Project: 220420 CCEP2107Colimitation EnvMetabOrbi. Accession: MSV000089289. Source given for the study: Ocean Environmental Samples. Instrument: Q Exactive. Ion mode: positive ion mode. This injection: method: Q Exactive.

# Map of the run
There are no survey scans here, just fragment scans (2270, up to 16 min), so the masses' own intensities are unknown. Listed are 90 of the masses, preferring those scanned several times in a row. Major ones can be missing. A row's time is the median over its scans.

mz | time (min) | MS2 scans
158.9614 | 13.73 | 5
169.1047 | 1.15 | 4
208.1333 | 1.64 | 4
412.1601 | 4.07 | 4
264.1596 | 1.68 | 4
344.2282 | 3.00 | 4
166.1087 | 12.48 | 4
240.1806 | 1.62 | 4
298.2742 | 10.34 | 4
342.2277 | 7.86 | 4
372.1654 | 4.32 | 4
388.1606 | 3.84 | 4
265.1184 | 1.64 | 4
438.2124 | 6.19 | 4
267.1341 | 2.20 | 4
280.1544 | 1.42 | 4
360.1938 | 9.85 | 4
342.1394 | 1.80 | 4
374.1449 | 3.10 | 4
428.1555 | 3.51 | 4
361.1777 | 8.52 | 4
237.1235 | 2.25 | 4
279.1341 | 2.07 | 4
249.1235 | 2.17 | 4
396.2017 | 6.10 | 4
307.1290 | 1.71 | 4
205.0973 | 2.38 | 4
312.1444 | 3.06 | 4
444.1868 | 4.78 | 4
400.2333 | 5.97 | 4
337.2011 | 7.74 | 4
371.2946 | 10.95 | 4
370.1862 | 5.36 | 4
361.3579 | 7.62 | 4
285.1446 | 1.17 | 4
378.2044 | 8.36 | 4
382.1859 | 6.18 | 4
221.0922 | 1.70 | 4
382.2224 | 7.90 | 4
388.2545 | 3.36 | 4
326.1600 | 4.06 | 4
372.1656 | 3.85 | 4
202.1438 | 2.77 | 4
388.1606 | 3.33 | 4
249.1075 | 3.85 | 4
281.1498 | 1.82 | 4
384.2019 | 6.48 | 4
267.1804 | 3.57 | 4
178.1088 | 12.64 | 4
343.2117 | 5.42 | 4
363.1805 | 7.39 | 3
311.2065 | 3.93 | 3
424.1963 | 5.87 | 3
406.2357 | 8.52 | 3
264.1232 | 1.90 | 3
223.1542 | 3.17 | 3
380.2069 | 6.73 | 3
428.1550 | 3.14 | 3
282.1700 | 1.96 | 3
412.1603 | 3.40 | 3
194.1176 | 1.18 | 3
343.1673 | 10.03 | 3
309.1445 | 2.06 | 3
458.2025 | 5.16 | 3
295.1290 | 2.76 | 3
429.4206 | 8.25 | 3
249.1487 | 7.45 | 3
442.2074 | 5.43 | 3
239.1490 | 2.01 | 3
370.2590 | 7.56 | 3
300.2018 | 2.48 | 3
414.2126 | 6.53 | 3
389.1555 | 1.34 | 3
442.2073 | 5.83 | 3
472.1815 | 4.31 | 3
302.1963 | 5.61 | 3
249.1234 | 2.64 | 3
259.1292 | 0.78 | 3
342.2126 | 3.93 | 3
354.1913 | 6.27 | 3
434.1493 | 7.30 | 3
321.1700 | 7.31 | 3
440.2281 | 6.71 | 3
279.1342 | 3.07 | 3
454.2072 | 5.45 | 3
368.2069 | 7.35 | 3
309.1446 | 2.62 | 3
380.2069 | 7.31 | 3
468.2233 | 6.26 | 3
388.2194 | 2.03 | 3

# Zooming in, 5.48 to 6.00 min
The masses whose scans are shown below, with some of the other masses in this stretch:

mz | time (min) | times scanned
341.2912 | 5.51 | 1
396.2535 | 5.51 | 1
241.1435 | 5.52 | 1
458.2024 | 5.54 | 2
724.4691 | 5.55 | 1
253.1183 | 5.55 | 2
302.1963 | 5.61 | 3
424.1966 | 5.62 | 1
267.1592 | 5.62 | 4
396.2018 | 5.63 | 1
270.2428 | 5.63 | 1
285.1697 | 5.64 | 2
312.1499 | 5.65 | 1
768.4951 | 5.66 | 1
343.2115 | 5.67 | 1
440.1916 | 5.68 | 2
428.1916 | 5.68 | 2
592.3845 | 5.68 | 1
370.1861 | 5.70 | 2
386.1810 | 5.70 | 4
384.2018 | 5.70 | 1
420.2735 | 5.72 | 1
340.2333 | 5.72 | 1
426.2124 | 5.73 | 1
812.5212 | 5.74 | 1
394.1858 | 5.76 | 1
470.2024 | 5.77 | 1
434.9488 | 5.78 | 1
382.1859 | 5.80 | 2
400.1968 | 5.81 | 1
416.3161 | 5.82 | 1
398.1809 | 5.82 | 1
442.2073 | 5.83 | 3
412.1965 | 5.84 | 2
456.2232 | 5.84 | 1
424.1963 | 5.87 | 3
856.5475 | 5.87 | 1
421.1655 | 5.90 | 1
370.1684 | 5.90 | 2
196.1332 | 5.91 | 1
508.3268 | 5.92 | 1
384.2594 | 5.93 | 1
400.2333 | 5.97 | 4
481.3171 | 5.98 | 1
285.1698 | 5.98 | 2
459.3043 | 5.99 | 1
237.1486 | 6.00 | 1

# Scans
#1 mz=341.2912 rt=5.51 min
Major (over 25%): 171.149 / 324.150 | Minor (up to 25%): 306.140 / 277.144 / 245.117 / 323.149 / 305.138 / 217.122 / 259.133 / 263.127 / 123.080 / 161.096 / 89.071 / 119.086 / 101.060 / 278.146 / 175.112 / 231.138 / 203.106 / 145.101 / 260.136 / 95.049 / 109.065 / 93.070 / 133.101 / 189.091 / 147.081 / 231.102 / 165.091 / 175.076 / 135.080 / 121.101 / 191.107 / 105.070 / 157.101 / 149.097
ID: Tentative composition C18H37N4O2+. This scan alone may not settle the call.
Annotated peaks:
  89.071 = C3H9N2O+
  93.070 = C7H9+
  95.049 = C6H7O+
  101.060 = C5H9O2+
  105.070 = C8H9+
  109.065 = C7H9O+
  119.086 = C9H11+
  123.080 = C8H11O+
  135.080 = C9H11O+
  147.081 = C10H11O+
  149.097 = C10H13O+
  157.101 = C12H13+
  161.096 = C11H13O+
  165.091 = C10H13O2+
  171.149 = C9H19N2O+
  175.076 = C11H11O2+
  175.112 = C12H15O+

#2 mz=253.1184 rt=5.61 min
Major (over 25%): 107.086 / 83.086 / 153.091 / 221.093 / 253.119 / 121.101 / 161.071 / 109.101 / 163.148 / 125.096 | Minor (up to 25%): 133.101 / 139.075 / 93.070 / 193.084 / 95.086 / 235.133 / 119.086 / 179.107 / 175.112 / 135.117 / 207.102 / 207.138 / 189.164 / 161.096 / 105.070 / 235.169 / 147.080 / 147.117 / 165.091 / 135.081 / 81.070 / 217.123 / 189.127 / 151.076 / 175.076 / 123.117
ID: Likely formula C12H16N2O4 ([M+H]+, ion C12H17N2O4+).
Annotated peaks:
  81.070 = C6H9+
  83.086 = C6H11+
  93.070 = C7H9+
  95.086 = C7H11+
  105.070 = C8H9+
  107.086 = C8H11+
  109.101 = C8H13+
  119.086 = C9H11+
  123.117 = C9H15+
  125.096 = C8H13O+
  135.081 = C9H11O+
  135.117 = C10H15+
  139.075 = C8H11O2+
  147.080 = C10H11O+
  147.117 = C11H15+
  151.076 = C9H11O2+
  153.091 = C9H13O2+
  161.071 = C9H9N2O+ loss of C3H8O3
  161.096 = C11H13O+ loss of CH4N2O3
  165.091 = C10H13O2+ loss of C2H4N2O2
  175.076 = C11H11O2+ loss of CH6N2O2
  179.107 = C11H15O2+ loss of CH2N2O2
  221.093 = C11H13N2O3+ loss of CH4O
  253.119 = C12H17N2O4+ (precursor)

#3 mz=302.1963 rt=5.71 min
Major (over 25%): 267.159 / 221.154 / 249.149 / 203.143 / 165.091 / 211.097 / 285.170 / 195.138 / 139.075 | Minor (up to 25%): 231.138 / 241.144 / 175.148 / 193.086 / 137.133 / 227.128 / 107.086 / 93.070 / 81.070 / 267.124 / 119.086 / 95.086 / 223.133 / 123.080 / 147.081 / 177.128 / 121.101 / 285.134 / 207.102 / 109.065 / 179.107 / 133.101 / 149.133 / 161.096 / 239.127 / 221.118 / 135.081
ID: Likely formula C15H24O5 ([M+NH4]+, ion C15H28NO5+).
Annotated peaks:
  81.070 = C6H9+
  93.070 = C7H9+
  95.086 = C7H11+
  107.086 = C8H11+
  109.065 = C7H9O+
  119.086 = C9H11+
  123.080 = C8H11O+
  135.081 = C9H11O+
  137.133 = C10H17+
  139.075 = C8H11O2+
  147.081 = C10H11O+
  149.133 = C11H17+
  161.096 = C11H13O+
  165.091 = C10H13O2+
  175.148 = C13H19+
  177.128 = C12H17O+
  195.138 = C12H19O2+
  203.143 = C14H19O+
  207.102 = C12H15O3+
  221.118 = C13H17O3+
  221.154 = C14H21O2+
  223.133 = C13H19O3+
  227.128 = C12H19O4+ loss of C3H9NO
  231.138 = C15H19O2+
  239.127 = C13H19O4+
  241.144 = C13H21O4+ loss of C2H7NO
  249.149 = C15H21O3+ loss of 2 H2O + NH3
  267.159 = C15H23O4+ loss of H2O + NH3
  285.170 = C15H25O5+ loss of NH3

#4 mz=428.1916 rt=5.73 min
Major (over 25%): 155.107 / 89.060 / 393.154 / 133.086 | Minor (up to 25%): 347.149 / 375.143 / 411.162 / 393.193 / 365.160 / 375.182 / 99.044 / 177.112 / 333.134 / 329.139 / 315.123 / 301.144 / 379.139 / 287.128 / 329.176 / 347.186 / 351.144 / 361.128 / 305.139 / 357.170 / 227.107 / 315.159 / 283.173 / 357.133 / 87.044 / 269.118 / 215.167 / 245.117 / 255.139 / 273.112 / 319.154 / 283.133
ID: Likely formula C20H26O9 ([M+NH4]+, ion C20H30NO9+).
Annotated peaks:
  87.044 = C4H7O2+
  89.060 = C4H9O2+
  99.044 = C5H7O2+
  155.107 = C9H15O2+
  177.112 = C8H17O4+
  227.107 = C15H15O2+
  245.117 = C15H17O3+
  255.139 = C17H19O2+
  269.118 = C17H17O3+
  283.133 = C18H19O3+
  287.128 = C17H19O4+
  301.144 = C18H21O4+
  305.139 = C17H21O5+
  315.123 = C18H19O5+
  315.159 = C19H23O4+
  319.154 = C18H23O5+
  329.139 = C19H21O5+
  333.134 = C18H21O6+
  347.149 = C19H23O6+
  351.144 = C18H23O7+ loss of C2H7NO2
  357.133 = C20H21O6+
  361.128 = C19H21O7+
  365.160 = C19H25O7+ loss of CH5NO2
  375.143 = C20H23O7+ loss of 2 H2O + NH3
  379.139 = C19H23O8+
  393.154 = C20H25O8+ loss of H2O + NH3

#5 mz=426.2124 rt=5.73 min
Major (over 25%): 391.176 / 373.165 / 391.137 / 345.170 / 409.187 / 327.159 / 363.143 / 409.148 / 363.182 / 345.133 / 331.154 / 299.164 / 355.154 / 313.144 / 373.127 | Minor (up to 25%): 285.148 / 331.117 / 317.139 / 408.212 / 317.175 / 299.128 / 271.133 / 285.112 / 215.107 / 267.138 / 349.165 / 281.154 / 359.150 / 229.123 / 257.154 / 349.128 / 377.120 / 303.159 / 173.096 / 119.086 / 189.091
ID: Likely formula C21H28O8 ([M+NH4]+, ion C21H32NO8+).
Annotated peaks:
  119.086 = C9H11+
  173.096 = C12H13O+
  189.091 = C12H13O2+
  215.107 = C14H15O2+
  229.123 = C15H17O2+
  257.154 = C17H21O2+
  267.138 = C18H19O2+
  281.154 = C19H21O2+
  285.148 = C18H21O3+
  299.128 = C18H19O4+
  299.164 = C19H23O3+
  303.159 = C18H23O4+
  313.144 = C19H21O4+
  317.139 = C18H21O5+
  317.175 = C19H25O4+
  327.159 = C20H23O4+
  331.117 = C18H19O6+
  331.154 = C19H23O5+
  345.133 = C19H21O6+
  345.170 = C20H25O5+
  349.128 = C18H21O7+
  349.165 = C19H25O6+ loss of C2H7NO2
  355.154 = C21H23O5+
  359.150 = C20H23O6+
  363.143 = C19H23O7+
  373.165 = C21H25O6+ loss of 2 H2O + NH3
  391.176 = C21H27O7+ loss of H2O + NH3
  409.187 = C21H29O8+ loss of NH3

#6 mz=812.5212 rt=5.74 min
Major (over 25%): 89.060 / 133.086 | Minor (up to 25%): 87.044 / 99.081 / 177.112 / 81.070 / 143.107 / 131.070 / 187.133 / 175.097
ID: Likely formula C36H74O18 ([M+NH4]+, ion C36H78NO18+). Likely class: Organooxygen compounds.
Annotated peaks:
  81.070 = C6H9+
  87.044 = C4H7O2+
  89.060 = C4H9O2+
  99.081 = C6H11O+
  131.070 = C6H11O3+
  143.107 = C8H15O2+
  177.112 = C8H17O4+
  187.133 = C10H19O3+

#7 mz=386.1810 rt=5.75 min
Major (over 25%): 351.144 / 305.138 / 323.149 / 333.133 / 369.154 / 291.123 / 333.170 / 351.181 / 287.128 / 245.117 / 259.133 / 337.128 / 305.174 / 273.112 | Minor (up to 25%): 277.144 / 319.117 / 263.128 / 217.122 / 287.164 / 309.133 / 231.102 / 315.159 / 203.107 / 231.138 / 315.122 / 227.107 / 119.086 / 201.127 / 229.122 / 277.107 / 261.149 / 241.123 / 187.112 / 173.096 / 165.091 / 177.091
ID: Likely formula C18H24O8 ([M+NH4]+, ion C18H28NO8+).
Annotated peaks:
  119.086 = C9H11+
  165.091 = C10H13O2+
  173.096 = C12H13O+
  177.091 = C11H13O2+
  187.112 = C13H15O+
  201.127 = C14H17O+
  203.107 = C13H15O2+
  217.122 = C14H17O2+
  227.107 = C15H15O2+
  229.122 = C15H17O2+
  231.138 = C15H19O2+
  241.123 = C16H17O2+
  245.117 = C15H17O3+
  259.133 = C16H19O3+
  261.149 = C16H21O3+
  263.128 = C15H19O4+
  273.112 = C16H17O4+
  277.107 = C15H17O5+
  277.144 = C16H21O4+
  287.128 = C17H19O4+
  291.123 = C16H19O5+
  305.138 = C17H21O5+
  309.133 = C16H21O6+ loss of C2H7NO2
  315.122 = C18H19O5+
  319.117 = C17H19O6+
  323.149 = C17H23O6+ loss of CH5NO2
  333.133 = C18H21O6+ loss of 2 H2O + NH3
  337.128 = C17H21O7+
  351.144 = C18H23O7+ loss of H2O + NH3
  369.154 = C18H25O8+ loss of NH3

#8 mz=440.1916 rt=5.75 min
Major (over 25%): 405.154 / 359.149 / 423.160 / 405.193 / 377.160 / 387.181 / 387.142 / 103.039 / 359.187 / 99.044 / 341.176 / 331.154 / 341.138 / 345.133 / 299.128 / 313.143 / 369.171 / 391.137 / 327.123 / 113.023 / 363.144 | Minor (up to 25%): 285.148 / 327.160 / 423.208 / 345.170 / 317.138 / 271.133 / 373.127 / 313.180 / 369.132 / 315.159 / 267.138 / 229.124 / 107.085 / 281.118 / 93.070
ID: Likely formula C21H26O9 ([M+NH4]+, ion C21H30NO9+).
Annotated peaks:
  93.070 = C7H9+
  99.044 = C5H7O2+
  103.039 = C4H7O3+
  107.085 = C8H11+
  113.023 = C5H5O3+
  229.124 = C15H17O2+
  267.138 = C18H19O2+
  271.133 = C17H19O3+
  281.118 = C18H17O3+
  285.148 = C18H21O3+
  299.128 = C18H19O4+
  313.143 = C19H21O4+
  313.180 = C20H25O3+
  315.159 = C19H23O4+
  317.138 = C18H21O5+
  327.123 = C19H19O5+
  327.160 = C20H23O4+
  331.154 = C19H23O5+
  341.138 = C20H21O5+
  345.133 = C19H21O6+
  345.170 = C20H25O5+ loss of CH5NO4
  359.149 = C20H23O6+
  363.144 = C19H23O7+ loss of C2H7NO2
  377.160 = C20H25O7+ loss of CH5NO2
  405.154 = C21H25O8+ loss of H2O + NH3

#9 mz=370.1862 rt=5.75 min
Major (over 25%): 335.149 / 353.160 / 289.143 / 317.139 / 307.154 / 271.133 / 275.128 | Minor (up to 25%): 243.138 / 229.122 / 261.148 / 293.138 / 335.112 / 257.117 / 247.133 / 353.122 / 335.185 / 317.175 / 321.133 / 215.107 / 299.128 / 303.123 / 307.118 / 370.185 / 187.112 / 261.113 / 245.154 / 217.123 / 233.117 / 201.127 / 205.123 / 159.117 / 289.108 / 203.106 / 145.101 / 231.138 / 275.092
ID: Likely formula C18H24O7 ([M+NH4]+, ion C18H28NO7+).
Annotated peaks:
  159.117 = C12H15+
  187.112 = C13H15O+
  201.127 = C14H17O+
  203.106 = C13H15O2+
  205.123 = C13H17O2+
  217.123 = C14H17O2+
  229.122 = C15H17O2+
  231.138 = C15H19O2+
  233.117 = C14H17O3+
  243.138 = C16H19O2+
  245.154 = C16H21O2+
  247.133 = C15H19O3+
  257.117 = C16H17O3+
  261.113 = C15H17O4+
  261.148 = C16H21O3+
  271.133 = C17H19O3+
  275.092 = C15H15O5+
  275.128 = C16H19O4+
  289.108 = C16H17O5+
  289.143 = C17H21O4+
  293.138 = C16H21O5+ loss of C2H7NO2
  299.128 = C18H19O4+
  303.123 = C17H19O5+
  307.118 = C16H19O6+
  307.154 = C17H23O5+ loss of CH5NO2
  317.139 = C18H21O5+ loss of 2 H2O + NH3
  321.133 = C17H21O6+
  335.149 = C18H23O6+ loss of H2O + NH3
  353.160 = C18H25O7+ loss of NH3
  370.185 = C18H28NO7+ (precursor)

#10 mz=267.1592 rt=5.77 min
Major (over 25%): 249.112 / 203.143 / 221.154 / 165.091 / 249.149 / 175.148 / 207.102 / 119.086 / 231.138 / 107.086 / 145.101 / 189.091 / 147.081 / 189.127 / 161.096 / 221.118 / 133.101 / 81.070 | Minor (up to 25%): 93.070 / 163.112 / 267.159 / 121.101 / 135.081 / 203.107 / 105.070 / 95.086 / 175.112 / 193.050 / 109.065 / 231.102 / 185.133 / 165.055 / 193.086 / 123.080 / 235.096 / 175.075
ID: Ion formula C15H23O4+; adduct and structure open.
Annotated peaks:
  81.070 = C6H9+
  93.070 = C7H9+
  95.086 = C7H11+
  105.070 = C8H9+
  107.086 = C8H11+
  109.065 = C7H9O+
  119.086 = C9H11+
  123.080 = C8H11O+
  135.081 = C9H11O+
  147.081 = C10H11O+
  161.096 = C11H13O+
  163.112 = C11H15O+
  165.055 = C9H9O3+
  165.091 = C10H13O2+
  175.112 = C12H15O+ loss of C3H8O3
  175.148 = C13H19+ loss of C2H4O4
  185.133 = C14H17+
  189.091 = C12H13O2+
  189.127 = C13H17O+ loss of C2H6O3
  193.086 = C11H13O3+ loss of C4H10O
  203.107 = C13H15O2+
  203.143 = C14H19O+ loss of CH2O2 + H2O
  207.102 = C12H15O3+ loss of C3H8O
  221.118 = C13H17O3+ loss of C2H6O
  221.154 = C14H21O2+ loss of CH2O2
  231.138 = C15H19O2+ loss of 2 H2O
  249.149 = C15H21O3+ loss of H2O
  267.159 = C15H23O4+ (precursor)

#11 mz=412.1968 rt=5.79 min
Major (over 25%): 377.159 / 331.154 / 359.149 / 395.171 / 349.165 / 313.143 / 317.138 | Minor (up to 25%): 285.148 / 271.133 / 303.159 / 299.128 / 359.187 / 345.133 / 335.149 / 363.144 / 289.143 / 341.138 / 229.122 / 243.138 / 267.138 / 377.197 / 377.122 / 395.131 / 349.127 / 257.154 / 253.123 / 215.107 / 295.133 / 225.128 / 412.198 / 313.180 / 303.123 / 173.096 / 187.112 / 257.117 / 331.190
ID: Likely formula C20H26O8 ([M+NH4]+, ion C20H30NO8+).
Annotated peaks:
  173.096 = C12H13O+
  187.112 = C13H15O+
  215.107 = C14H15O2+
  225.128 = C16H17O+
  229.122 = C15H17O2+
  243.138 = C16H19O2+
  253.123 = C17H17O2+
  257.154 = C17H21O2+
  267.138 = C18H19O2+
  271.133 = C17H19O3+
  285.148 = C18H21O3+
  289.143 = C17H21O4+
  295.133 = C19H19O3+
  299.128 = C18H19O4+
  303.123 = C17H19O5+
  303.159 = C18H23O4+
  313.143 = C19H21O4+
  317.138 = C18H21O5+
  331.154 = C19H23O5+
  335.149 = C18H23O6+ loss of C2H7NO2
  341.138 = C20H21O5+
  345.133 = C19H21O6+
  349.165 = C19H25O6+ loss of CH5NO2
  359.149 = C20H23O6+ loss of 2 H2O + NH3
  363.144 = C19H23O7+
  377.159 = C20H25O7+ loss of H2O + NH3
  395.171 = C20H27O8+ loss of NH3
  412.198 = C20H30NO8+ (precursor)

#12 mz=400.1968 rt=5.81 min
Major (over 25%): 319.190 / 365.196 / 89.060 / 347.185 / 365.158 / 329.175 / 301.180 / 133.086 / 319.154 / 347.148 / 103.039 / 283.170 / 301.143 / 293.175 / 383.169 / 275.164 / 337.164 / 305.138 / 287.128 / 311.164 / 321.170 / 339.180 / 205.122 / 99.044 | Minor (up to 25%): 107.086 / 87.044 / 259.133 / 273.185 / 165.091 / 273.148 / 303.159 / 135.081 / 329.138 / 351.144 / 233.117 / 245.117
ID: Likely formula C19H26O8 ([M+NH4]+, ion C19H30NO8+).
Annotated peaks:
  87.044 = C4H7O2+
  89.060 = C4H9O2+
  99.044 = C5H7O2+
  103.039 = C4H7O3+
  107.086 = C8H11+
  135.081 = C9H11O+
  165.091 = C10H13O2+
  205.122 = C13H17O2+
  233.117 = C14H17O3+
  259.133 = C16H19O3+
  273.148 = C17H21O3+
  273.185 = C18H25O2+
  275.164 = C17H23O3+
  287.128 = C17H19O4+
  293.175 = C17H25O4+
  301.143 = C18H21O4+
  303.159 = C18H23O4+
  305.138 = C17H21O5+
  319.154 = C18H23O5+
  321.170 = C18H25O5+ loss of CH5NO3
  329.138 = C19H21O5+
  337.164 = C18H25O6+ loss of CH5NO2
  339.180 = C18H27O6+ loss of CH3NO2
  351.144 = C18H23O7+

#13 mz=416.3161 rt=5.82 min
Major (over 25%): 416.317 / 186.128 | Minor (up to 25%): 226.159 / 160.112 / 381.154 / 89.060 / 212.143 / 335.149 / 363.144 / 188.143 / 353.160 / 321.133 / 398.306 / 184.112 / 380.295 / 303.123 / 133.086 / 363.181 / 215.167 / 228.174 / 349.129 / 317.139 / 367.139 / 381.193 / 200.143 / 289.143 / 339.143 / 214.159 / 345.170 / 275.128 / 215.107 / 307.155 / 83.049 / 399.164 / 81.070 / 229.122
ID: Ion formula C26H42NO3+; adduct and structure open.
Annotated peaks:
  81.070 = C6H9+
  83.049 = C5H7O+
  160.112 = C11H14N+
  184.112 = C13H14N+
  186.128 = C13H16N+
  188.143 = C13H18N+
  200.143 = C14H18N+
  212.143 = C15H18N+
  214.159 = C15H20N+
  215.107 = C14H15O2+
  226.159 = C16H20N+
  228.174 = C16H22N+
  229.122 = C15H17O2+
  380.295 = C26H38NO+ loss of 2 H2O
  398.306 = C26H40NO2+ loss of H2O
  416.317 = C26H42NO3+ (precursor)

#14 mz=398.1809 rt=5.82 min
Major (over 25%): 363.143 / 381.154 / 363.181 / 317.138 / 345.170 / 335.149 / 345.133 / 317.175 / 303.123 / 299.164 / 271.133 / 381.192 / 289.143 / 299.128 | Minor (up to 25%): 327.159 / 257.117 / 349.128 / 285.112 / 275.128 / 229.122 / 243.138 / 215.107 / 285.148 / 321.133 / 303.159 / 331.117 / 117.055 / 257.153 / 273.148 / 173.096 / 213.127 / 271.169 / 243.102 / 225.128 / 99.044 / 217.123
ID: Likely formula C19H24O8 ([M+NH4]+, ion C19H28NO8+).
Annotated peaks:
  99.044 = C5H7O2+
  117.055 = C5H9O3+
  173.096 = C12H13O+
  213.127 = C15H17O+
  215.107 = C14H15O2+
  217.123 = C14H17O2+
  225.128 = C16H17O+
  229.122 = C15H17O2+
  243.138 = C16H19O2+
  257.117 = C16H17O3+
  257.153 = C17H21O2+
  271.133 = C17H19O3+
  271.169 = C18H23O2+
  273.148 = C17H21O3+
  275.128 = C16H19O4+
  285.112 = C17H17O4+
  285.148 = C18H21O3+
  289.143 = C17H21O4+
  299.128 = C18H19O4+
  303.123 = C17H19O5+
  303.159 = C18H23O4+ loss of CH5NO4
  317.138 = C18H21O5+
  321.133 = C17H21O6+ loss of C2H7NO2
  331.117 = C18H19O6+
  335.149 = C18H23O6+ loss of CH5NO2
  345.133 = C19H21O6+ loss of 2 H2O + NH3
  349.128 = C18H21O7+
  363.143 = C19H23O7+ loss of H2O + NH3
  381.154 = C19H25O8+ loss of NH3

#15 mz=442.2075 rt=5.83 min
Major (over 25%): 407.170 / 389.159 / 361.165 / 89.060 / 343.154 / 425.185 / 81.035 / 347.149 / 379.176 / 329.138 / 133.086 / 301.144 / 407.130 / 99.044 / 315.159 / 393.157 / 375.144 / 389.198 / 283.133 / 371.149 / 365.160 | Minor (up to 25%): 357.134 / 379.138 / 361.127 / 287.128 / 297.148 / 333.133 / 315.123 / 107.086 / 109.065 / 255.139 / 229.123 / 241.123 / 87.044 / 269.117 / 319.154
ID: Likely formula C21H28O9 ([M+NH4]+, ion C21H32NO9+).
Annotated peaks:
  87.044 = C4H7O2+
  89.060 = C4H9O2+
  99.044 = C5H7O2+
  107.086 = C8H11+
  109.065 = C7H9O+
  229.123 = C15H17O2+
  241.123 = C16H17O2+
  283.133 = C18H19O3+
  297.148 = C19H21O3+
  301.144 = C18H21O4+
  315.123 = C18H19O5+
  315.159 = C19H23O4+
  319.154 = C18H23O5+
  329.138 = C19H21O5+
  333.133 = C18H21O6+
  343.154 = C20H23O5+
  347.149 = C19H23O6+
  357.134 = C20H21O6+
  361.165 = C20H25O6+
  365.160 = C19H25O7+ loss of C2H7NO2
  371.149 = C21H23O6+
  375.144 = C20H23O7+
  379.176 = C20H27O7+ loss of CH5NO2
  389.159 = C21H25O7+ loss of 2 H2O + NH3
  407.170 = C21H27O8+ loss of H2O + NH3

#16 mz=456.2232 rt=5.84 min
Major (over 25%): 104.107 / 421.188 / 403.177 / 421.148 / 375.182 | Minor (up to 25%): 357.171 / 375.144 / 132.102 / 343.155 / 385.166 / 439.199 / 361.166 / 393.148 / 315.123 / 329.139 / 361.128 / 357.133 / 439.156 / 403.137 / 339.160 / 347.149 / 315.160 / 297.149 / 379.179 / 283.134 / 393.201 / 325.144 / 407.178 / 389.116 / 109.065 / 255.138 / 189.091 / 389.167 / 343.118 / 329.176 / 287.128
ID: Ion formula C22H34NO9+; adduct and structure open.
Annotated peaks:
  109.065 = C7H9O+
  189.091 = C12H13O2+
  297.149 = C19H21O3+
  315.160 = C19H23O4+
  325.144 = C20H21O4+
  329.139 = C19H21O5+
  329.176 = C20H25O4+
  339.160 = C21H23O4+
  343.118 = C19H19O6+
  343.155 = C20H23O5+
  347.149 = C19H23O6+
  357.133 = C20H21O6+
  357.171 = C21H25O5+
  361.128 = C19H21O7+
  361.166 = C20H25O6+
  375.144 = C20H23O7+
  385.166 = C22H25O6+
  403.177 = C22H27O7+ loss of 2 H2O + NH3

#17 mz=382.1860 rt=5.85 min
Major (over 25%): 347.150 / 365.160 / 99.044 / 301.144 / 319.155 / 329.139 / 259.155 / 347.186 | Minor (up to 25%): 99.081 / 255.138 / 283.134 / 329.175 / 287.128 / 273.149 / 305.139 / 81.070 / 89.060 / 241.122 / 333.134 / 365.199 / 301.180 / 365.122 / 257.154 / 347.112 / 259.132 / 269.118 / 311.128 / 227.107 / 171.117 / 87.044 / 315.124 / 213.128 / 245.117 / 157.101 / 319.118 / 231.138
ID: Ion formula C19H28NO7+; adduct and structure open.
Annotated peaks:
  81.070 = C6H9+
  87.044 = C4H7O2+
  89.060 = C4H9O2+
  99.044 = C5H7O2+
  99.081 = C6H11O+
  157.101 = C12H13+
  171.117 = C13H15+
  213.128 = C15H17O+
  231.138 = C15H19O2+
  241.122 = C16H17O2+
  245.117 = C15H17O3+
  255.138 = C17H19O2+
  257.154 = C17H21O2+
  259.155 = C13H23O5+
  269.118 = C17H17O3+
  273.149 = C17H21O3+
  283.134 = C18H19O3+
  287.128 = C17H19O4+
  301.144 = C18H21O4+
  305.139 = C17H21O5+ loss of C2H7NO2
  311.128 = C19H19O4+
  315.124 = C18H19O5+
  319.118 = C17H19O6+
  319.155 = C18H23O5+ loss of CH5NO2
  329.139 = C19H21O5+ loss of 2 H2O + NH3
  333.134 = C18H21O6+
  347.150 = C19H23O6+ loss of H2O + NH3
  365.160 = C19H25O7+ loss of NH3

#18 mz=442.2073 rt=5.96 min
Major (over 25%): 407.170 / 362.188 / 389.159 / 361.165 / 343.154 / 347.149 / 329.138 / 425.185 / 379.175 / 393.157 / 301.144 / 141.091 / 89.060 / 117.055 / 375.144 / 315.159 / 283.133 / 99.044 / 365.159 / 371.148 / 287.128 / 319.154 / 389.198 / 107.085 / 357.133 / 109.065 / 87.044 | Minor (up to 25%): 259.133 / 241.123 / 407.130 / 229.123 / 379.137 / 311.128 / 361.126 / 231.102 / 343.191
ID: Likely formula C21H28O9 ([M+NH4]+, ion C21H32NO9+).
Annotated peaks:
  87.044 = C4H7O2+
  89.060 = C4H9O2+
  99.044 = C5H7O2+
  107.085 = C8H11+
  109.065 = C7H9O+
  117.055 = C5H9O3+
  141.091 = C8H13O2+
  229.123 = C15H17O2+
  231.102 = C14H15O3+
  241.123 = C16H17O2+
  259.133 = C16H19O3+
  283.133 = C18H19O3+
  301.144 = C18H21O4+
  311.128 = C19H19O4+
  315.159 = C19H23O4+
  319.154 = C18H23O5+
  329.138 = C19H21O5+
  343.154 = C20H23O5+
  347.149 = C19H23O6+
  357.133 = C20H21O6+
  361.165 = C20H25O6+
  365.159 = C19H25O7+ loss of C2H7NO2
  371.148 = C21H23O6+
  375.144 = C20H23O7+
  379.175 = C20H27O7+ loss of CH5NO2
  389.159 = C21H25O7+ loss of 2 H2O + NH3
  407.170 = C21H27O8+ loss of H2O + NH3

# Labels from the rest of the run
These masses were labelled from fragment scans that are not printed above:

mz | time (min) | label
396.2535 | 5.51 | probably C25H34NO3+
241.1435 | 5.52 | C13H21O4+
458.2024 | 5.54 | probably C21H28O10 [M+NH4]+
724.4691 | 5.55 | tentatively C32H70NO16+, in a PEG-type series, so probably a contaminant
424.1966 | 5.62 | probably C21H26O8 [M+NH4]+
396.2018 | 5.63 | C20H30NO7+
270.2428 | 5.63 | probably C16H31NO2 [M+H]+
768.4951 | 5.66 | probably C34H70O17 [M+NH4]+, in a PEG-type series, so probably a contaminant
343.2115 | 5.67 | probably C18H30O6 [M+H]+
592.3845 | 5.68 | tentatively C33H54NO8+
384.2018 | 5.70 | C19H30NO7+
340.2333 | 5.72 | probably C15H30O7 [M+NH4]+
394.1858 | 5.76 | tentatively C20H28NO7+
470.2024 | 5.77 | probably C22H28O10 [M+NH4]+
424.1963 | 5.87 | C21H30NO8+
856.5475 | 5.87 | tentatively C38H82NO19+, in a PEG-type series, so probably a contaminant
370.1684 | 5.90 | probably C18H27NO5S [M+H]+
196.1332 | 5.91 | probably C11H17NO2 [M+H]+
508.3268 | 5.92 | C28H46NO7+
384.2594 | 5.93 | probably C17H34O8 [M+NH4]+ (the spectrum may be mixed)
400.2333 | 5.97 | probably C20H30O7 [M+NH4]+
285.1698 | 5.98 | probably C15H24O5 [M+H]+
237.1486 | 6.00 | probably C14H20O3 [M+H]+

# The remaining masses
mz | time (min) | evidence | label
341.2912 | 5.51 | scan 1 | tentatively C18H37N4O2+
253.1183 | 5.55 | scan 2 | probably C12H16N2O4 [M+H]+
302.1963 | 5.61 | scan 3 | probably C15H24O5 [M+NH4]+
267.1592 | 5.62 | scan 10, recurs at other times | C15H23O4+ (perhaps background, or a peak's tail)
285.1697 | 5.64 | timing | probably [M+H]+ of the molecule that gives 302.1963 (C15H24O5)
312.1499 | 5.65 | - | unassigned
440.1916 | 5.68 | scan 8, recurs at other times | probably C21H26O9 [M+NH4]+ (perhaps background, or a peak's tail)
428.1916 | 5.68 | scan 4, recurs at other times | probably C20H26O9 [M+NH4]+ (perhaps background, or a peak's tail)
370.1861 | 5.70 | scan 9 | probably C18H24O7 [M+NH4]+
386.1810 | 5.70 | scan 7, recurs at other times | probably C18H24O8 [M+NH4]+ (perhaps background, or a peak's tail)
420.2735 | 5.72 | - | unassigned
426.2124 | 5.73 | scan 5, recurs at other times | probably C21H28O8 [M+NH4]+ (perhaps background, or a peak's tail)
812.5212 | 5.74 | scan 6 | probably C36H74O18 [M+NH4]+, in a PEG-type series, so probably a contaminant
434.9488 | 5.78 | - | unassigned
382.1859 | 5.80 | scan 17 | C19H28NO7+
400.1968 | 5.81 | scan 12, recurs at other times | probably C19H26O8 [M+NH4]+ (perhaps background, or a peak's tail)
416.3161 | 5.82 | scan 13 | C26H42NO3+
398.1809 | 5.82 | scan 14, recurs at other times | probably C19H24O8 [M+NH4]+ (perhaps background, or a peak's tail)
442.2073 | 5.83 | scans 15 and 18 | probably C21H28O9 [M+NH4]+
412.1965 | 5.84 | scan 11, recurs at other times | probably C20H26O8 [M+NH4]+ (perhaps background, or a peak's tail)
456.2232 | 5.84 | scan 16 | C22H34NO9+
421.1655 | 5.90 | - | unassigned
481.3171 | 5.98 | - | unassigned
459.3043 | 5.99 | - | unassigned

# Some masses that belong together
- At 5.61 min, 2 masses probably come from one molecule, C15H24O5: 302.1963 [M+NH4]+ and 285.1697 [M+H]+.